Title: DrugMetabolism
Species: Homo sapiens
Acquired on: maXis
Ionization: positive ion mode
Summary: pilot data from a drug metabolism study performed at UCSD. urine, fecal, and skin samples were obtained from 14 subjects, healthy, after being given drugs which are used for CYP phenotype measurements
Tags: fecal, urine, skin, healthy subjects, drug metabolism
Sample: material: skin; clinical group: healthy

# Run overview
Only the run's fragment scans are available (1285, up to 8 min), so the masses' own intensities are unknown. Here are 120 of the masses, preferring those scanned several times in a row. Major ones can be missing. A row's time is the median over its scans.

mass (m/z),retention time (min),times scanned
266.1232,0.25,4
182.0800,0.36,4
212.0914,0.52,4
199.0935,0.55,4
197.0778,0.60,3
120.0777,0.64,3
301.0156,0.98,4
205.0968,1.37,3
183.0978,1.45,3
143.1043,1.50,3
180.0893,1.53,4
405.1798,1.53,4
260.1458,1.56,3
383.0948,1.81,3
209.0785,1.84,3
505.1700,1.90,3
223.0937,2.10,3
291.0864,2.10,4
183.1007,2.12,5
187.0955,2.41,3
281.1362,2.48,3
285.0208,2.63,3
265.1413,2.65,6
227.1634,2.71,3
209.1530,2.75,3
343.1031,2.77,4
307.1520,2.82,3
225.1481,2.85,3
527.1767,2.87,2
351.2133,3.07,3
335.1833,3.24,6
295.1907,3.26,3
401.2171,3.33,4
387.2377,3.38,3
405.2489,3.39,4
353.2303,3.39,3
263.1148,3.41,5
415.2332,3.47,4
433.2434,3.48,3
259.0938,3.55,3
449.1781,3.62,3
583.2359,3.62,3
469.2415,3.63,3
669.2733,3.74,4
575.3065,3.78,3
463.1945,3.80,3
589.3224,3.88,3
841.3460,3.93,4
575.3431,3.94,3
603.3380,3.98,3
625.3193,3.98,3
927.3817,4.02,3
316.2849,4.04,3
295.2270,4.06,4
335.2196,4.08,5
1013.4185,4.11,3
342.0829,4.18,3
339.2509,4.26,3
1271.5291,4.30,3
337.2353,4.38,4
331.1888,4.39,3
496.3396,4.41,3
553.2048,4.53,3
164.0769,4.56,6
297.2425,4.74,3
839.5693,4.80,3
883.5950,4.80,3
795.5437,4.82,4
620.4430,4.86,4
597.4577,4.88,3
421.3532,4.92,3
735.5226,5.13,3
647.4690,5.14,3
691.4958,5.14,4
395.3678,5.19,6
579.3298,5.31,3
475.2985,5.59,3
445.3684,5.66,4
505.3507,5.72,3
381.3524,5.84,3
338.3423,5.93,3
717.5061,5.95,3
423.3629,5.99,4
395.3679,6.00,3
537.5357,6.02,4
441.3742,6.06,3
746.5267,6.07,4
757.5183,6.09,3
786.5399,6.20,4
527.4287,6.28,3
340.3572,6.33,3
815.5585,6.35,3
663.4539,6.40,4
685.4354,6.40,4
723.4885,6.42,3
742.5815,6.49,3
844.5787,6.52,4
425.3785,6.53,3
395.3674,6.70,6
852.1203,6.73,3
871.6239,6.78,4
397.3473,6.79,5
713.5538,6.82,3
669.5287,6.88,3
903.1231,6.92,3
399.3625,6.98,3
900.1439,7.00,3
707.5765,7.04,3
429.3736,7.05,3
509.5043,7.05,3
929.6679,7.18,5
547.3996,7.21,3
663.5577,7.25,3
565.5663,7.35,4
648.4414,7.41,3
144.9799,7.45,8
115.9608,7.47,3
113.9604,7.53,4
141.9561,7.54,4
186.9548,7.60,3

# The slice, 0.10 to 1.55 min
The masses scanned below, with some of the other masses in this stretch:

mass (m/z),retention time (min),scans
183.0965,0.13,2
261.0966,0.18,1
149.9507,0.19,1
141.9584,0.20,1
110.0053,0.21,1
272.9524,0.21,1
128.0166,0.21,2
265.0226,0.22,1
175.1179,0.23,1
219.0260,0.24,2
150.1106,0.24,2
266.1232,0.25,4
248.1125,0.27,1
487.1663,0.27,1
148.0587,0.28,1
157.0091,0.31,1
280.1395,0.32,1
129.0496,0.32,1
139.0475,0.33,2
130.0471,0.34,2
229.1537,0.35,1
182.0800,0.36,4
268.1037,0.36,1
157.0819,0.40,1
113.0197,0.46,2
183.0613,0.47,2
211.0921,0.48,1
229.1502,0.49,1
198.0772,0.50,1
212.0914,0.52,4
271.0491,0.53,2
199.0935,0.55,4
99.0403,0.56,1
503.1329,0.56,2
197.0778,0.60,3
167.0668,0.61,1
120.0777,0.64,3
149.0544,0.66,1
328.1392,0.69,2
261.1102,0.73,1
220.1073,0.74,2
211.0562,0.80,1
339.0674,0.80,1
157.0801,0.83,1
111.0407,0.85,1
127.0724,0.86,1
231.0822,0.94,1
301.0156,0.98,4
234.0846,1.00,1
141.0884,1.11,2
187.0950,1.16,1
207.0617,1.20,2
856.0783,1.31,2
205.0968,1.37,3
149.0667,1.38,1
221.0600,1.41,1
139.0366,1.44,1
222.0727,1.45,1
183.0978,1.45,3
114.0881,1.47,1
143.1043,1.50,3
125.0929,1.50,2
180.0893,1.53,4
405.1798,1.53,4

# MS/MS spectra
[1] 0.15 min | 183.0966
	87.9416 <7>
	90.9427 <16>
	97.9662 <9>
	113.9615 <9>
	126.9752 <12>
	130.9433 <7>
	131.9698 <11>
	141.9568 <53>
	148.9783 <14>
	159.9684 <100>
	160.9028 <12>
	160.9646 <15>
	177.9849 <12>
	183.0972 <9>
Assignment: Reads as inorganic or metal-containing ion. Confidence 0.80.

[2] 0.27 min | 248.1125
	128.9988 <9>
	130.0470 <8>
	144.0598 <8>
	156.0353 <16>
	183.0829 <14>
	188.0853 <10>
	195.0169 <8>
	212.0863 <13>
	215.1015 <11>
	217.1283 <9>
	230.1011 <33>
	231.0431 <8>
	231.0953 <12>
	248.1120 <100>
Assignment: Best ion formula, uncertain: C10H18NO6+. Another ion of the same compound would help confirm this.

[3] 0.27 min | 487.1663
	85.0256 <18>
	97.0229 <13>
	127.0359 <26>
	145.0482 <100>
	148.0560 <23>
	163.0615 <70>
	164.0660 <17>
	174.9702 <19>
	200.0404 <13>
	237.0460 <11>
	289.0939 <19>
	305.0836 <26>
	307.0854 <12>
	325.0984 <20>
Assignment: Ion formula C18H31O15+; adduct and structure open.

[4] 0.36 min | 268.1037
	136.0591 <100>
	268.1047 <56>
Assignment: Likely Adenosine, Nc1ncnc2c1ncn2C1OC(CO)C(O)C1O (C10H13N5O4, [M+H]+). Confidence 0.77.
Ranked candidates for C10H13N5O4 [M+H]+: Adenosine, Nc1ncnc2c1ncn2C1OC(CO)C(O)C1O (0.77); none of these (0.23)
Assigned peaks: m/z 268.1047 precursor; m/z 136.0591 C4H10NO4+ loss of C6H4N4

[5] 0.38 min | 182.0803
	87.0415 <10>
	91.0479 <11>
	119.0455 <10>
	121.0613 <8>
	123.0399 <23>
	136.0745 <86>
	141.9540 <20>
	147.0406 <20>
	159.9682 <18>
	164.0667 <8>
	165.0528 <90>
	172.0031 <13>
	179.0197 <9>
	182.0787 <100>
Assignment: Likely Tyrosine, NC(Cc1ccc(O)cc1)C(=O)O (C9H11NO3, [M+H]+). This scan alone may not settle the call. Confidence 0.79.
Ranked candidates for C9H11NO3 [M+H]+: Tyrosine, NC(Cc1ccc(O)cc1)C(=O)O (0.79); none of these (0.21)
Assigned peaks: m/z 182.0787 precursor; m/z 165.0528 C9H9O3+ loss of NH3; m/z 136.0745 C8H10NO+ tyrosine immonium

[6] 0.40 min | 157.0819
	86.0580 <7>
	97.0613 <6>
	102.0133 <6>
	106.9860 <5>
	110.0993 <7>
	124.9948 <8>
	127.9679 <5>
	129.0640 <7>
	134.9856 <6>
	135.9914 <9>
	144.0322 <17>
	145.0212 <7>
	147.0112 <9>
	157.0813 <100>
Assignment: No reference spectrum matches. Formula: undetermined. Mass differences fit C2H4O2 to 97.0613. By mass alone: 86.0580 C4H8NO+.

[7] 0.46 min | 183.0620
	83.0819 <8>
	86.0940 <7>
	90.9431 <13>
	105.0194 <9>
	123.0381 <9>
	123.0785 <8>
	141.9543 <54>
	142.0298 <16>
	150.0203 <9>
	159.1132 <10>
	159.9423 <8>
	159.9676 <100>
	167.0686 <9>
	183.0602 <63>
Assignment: Reads as inorganic or metal-containing ion. This scan alone may not settle the call. Confidence 0.78.

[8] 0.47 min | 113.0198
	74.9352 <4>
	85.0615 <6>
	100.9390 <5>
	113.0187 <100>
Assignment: Reads as inorganic or metal-containing ion. This scan alone may not settle the call. Confidence 0.59.

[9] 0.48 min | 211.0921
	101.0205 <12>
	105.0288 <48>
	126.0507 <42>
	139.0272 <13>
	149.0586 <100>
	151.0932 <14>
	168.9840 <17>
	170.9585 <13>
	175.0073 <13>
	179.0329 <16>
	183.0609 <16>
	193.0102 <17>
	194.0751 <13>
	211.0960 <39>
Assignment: Best ion formula, uncertain: C9H16NaO4+. This scan alone may not settle the call. Much of the strong signal is not assigned to this ion.

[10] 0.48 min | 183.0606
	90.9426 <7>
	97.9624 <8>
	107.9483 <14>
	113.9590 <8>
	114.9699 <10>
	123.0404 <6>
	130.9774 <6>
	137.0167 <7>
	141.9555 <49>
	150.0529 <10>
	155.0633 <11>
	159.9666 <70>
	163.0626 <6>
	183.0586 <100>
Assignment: Reads as inorganic or metal-containing ion. Confidence 0.80.

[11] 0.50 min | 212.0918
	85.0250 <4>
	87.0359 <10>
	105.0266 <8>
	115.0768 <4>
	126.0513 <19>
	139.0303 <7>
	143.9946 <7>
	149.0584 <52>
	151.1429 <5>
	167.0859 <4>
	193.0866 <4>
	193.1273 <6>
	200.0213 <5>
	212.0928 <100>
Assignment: Best ion formula, uncertain: C10H14NO4+. This scan alone may not settle the call.

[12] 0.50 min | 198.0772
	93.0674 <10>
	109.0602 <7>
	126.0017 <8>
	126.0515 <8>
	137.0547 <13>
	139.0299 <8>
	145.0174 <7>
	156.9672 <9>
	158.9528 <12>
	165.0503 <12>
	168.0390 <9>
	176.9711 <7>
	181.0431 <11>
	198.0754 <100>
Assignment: Best ion formula, uncertain: C9H12NO4+. This scan alone may not settle the call.

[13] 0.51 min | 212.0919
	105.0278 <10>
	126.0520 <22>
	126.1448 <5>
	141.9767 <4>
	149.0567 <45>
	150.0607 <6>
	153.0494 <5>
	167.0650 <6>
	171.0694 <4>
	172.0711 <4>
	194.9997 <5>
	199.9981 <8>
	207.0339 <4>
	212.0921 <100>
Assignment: C10H14NO4+; most likely C10H10O4 as [M+NH4]+. No structure assigned.

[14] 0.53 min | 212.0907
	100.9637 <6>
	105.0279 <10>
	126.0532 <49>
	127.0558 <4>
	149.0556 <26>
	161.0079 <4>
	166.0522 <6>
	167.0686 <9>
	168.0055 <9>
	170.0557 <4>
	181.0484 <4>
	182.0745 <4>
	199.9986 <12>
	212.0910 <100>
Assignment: Best ion formula, uncertain: C10H14NO4+. This scan alone may not settle the call.

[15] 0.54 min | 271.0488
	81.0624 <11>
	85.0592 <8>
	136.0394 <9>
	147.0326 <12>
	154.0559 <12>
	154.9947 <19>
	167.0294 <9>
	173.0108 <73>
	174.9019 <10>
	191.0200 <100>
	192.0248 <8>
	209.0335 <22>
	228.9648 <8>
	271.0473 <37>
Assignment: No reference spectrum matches. Ranked ion formulas (unconfirmed): C9H11N4O4S+, score 0.35.

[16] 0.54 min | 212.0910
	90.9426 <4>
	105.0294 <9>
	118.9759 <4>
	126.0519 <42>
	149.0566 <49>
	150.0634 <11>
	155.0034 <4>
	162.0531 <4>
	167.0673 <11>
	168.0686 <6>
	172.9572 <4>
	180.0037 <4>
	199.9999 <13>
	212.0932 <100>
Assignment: Best ion formula, uncertain: C10H14NO4+. This scan alone may not settle the call. Much of the strong signal is not assigned to this ion.

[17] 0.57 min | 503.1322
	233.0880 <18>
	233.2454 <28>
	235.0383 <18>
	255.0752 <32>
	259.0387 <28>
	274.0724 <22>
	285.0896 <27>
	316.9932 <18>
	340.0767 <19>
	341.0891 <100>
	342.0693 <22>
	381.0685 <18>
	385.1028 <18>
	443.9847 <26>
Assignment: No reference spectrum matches. Ranked ion formulas (unconfirmed): C20H27N2O11S+, score 0.08.

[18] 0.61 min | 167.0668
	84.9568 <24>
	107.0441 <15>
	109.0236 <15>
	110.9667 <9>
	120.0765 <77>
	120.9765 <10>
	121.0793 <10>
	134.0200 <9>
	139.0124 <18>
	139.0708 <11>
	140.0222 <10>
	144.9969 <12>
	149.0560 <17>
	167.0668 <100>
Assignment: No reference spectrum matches. Formula: undetermined. Mass differences fit H2O to 149.0560, CO to 139.0708.

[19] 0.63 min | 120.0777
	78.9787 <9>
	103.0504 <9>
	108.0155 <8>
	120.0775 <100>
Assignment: Best ion formula, uncertain: C3H10N3O2+. This scan alone may not settle the call.

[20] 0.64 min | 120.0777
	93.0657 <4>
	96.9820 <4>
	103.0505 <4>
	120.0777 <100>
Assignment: Best ion formula, uncertain: C3H10N3O2+. This scan alone may not settle the call. Confidence 0.73.
Assigned peaks: m/z 120.0777 precursor; m/z 103.0505 C3H7N2O2+ loss of NH3; m/z 93.0657 C2H9N2O2+ loss of HCN

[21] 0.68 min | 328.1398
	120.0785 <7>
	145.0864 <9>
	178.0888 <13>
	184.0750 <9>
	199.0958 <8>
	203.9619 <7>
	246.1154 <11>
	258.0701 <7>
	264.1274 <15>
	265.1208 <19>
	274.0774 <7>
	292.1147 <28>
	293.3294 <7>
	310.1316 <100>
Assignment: Best ion formula, uncertain: C15H22NO7+.

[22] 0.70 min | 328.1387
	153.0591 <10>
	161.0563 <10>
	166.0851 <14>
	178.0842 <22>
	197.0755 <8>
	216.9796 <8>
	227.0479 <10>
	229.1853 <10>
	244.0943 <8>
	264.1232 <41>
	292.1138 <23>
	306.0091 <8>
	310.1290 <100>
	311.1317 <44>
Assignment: Best ion formula, uncertain: C15H22NO7+. Confidence 0.59.
Assigned peaks: m/z 310.1290 C15H20NO6+ loss of H2O; m/z 292.1138 C15H18NO5+ loss of 2 H2O; m/z 264.1232 C14H18NO4+ loss of CH2O2 + H2O; m/z 244.0943 C14H14NO3+; m/z 178.0842 C10H12NO2+ loss of C5H10O5; m/z 166.0851 C9H12NO2+ loss of C6H10O5

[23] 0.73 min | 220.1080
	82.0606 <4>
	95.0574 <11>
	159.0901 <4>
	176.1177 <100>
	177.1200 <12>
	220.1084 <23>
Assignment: Best ion formula, uncertain: C11H14N3O2+. This spectrum alone may not be enough to confirm it. Confidence 0.74.
Assigned peaks: m/z 176.1177 C10H14N3+ loss of CO2; m/z 159.0901 C10H11N2+ loss of CH3NO2

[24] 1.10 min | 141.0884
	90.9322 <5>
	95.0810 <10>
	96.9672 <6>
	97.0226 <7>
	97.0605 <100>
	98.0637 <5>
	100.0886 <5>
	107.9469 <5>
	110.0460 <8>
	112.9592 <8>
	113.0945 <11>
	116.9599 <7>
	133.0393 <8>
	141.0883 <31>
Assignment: Best ion formula, uncertain: C6H14NaO2+. This scan alone may not settle the call. Confidence 0.76.
Ranked candidates for C6H14O2 [M+Na]+: 2-Butoxyethanol, CCCCOCCO (0.15); none of these (0.85)
Assigned peaks: m/z 141.0883 precursor; m/z 97.0605 C4H10NaO+ loss of C2H4O

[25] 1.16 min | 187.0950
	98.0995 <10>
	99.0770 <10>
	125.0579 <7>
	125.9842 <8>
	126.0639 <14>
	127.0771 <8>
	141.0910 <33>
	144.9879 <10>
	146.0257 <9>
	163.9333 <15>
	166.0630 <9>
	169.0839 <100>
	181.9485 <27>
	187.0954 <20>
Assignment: Best ion formula, uncertain: C9H15O4+. Another ion of the same compound would help confirm this. Confidence 0.66.
Assigned peaks: m/z 187.0954 precursor; m/z 169.0839 C9H13O3+ loss of H2O; m/z 141.0910 C8H13O2+ loss of CH2O2; m/z 125.0579 C7H9O2+ loss of C2H6O2

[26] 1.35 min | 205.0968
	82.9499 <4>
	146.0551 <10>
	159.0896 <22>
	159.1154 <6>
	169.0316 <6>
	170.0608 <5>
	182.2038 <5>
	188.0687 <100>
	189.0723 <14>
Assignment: Likely Tryptophan, NC(Cc1c[nH]c2ccccc12)C(=O)O (C11H12N2O2, [M+H]+). Confidence 0.87. Likely class: Indoles and derivatives. This scan alone may not settle the call.
Ranked candidates for C11H12N2O2 [M+H]+: Tryptophan, NC(Cc1c[nH]c2ccccc12)C(=O)O (0.87); none of these (0.13)
Assigned peaks: m/z 188.0687 C11H10NO2+ loss of NH3; m/z 170.0608 C11H8NO+ loss of H2O + NH3; m/z 159.0896 C10H11N2+ tryptophan immonium

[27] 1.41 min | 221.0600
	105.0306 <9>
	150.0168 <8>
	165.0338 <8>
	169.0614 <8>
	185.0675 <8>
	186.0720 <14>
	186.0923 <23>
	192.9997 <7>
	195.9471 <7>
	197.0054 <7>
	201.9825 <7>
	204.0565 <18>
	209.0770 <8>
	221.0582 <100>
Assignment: Ion formula C10H10ClN4+; adduct and structure open. This scan alone may not settle the call.

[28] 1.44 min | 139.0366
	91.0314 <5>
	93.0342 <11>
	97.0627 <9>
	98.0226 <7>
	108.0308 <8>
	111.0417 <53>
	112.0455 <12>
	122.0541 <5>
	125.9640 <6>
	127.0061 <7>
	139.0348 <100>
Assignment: Best ion formula, uncertain: C5H8NaO3+.

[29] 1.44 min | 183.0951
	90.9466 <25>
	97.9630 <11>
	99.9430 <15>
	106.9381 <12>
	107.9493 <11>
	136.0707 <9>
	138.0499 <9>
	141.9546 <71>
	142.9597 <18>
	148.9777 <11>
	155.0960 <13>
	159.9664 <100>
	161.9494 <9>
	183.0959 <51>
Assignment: Reads as inorganic or metal-containing ion. This scan alone may not settle the call. Confidence 0.76.

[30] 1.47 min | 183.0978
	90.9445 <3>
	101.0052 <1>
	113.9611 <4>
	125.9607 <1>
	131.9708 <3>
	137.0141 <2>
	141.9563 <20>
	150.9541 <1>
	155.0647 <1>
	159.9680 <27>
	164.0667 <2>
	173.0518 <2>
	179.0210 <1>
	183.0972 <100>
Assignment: Reads as inorganic or metal-containing ion. Confidence 0.80.

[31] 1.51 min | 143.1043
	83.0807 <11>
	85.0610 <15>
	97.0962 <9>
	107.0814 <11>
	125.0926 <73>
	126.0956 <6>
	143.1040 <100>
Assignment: Best ion formula, uncertain: C6H16NaO2+. Another ion of the same compound would help confirm this. Confidence 0.85.
Assigned peaks: m/z 143.1040 precursor; m/z 125.0926 C6H14NaO+ loss of H2O

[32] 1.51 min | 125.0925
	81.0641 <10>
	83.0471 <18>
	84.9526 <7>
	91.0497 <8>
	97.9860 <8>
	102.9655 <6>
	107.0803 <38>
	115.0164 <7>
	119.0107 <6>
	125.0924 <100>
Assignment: Best ion formula, uncertain: C6H14NaO+. This scan alone may not settle the call.

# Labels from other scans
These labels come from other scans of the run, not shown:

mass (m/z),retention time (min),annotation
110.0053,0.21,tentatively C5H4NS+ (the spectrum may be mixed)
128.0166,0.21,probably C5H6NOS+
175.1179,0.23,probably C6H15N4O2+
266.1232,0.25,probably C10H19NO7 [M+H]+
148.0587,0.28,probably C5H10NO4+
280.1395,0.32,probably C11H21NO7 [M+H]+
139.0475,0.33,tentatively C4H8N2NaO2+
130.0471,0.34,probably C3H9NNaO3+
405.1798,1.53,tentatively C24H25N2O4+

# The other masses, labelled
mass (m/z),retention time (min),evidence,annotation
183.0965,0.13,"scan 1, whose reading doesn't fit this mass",unknown
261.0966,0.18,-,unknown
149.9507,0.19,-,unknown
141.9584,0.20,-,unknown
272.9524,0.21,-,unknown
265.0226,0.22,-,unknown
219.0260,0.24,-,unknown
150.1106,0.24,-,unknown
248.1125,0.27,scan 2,tentatively C10H18NO6+
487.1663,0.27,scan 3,probably C18H31O15+
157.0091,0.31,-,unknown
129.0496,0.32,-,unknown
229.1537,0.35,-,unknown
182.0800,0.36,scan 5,"likely Tyrosine, C9H11NO3 [M+H]+"
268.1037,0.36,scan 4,"likely Adenosine, C10H13N5O4 [M+H]+"
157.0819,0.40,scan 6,unknown
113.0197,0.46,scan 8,probably an inorganic or metal-containing ion
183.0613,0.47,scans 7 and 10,probably an inorganic or metal-containing ion
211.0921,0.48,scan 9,tentatively C9H16NaO4+ (the spectrum may be mixed)
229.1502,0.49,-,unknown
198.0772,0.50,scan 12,tentatively C9H12NO4+
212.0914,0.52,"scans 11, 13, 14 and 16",probably C10H10O4 [M+NH4]+
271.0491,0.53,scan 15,unknown
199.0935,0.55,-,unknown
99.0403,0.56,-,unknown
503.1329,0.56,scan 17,unknown
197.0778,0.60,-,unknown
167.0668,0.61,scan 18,unknown
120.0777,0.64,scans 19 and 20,tentatively C3H10N3O2+
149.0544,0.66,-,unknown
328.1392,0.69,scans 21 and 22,tentatively C15H22NO7+
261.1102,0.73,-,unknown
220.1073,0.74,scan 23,tentatively C11H14N3O2+
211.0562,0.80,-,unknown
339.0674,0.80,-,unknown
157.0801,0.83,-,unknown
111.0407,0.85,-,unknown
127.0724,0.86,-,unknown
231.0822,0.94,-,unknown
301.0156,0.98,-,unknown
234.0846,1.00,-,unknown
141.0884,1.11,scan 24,tentatively C6H14NaO2+
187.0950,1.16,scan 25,tentatively C9H15O4+
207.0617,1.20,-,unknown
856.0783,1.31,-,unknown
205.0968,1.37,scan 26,"likely Tryptophan, C11H12N2O2 [M+H]+"
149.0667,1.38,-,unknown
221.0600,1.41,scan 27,probably C10H10ClN4+
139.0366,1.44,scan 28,tentatively C5H8NaO3+
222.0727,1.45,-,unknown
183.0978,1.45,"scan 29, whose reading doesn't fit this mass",unknown
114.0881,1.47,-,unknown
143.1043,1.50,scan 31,tentatively C6H16NaO2+
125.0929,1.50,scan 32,tentatively C6H14NaO+
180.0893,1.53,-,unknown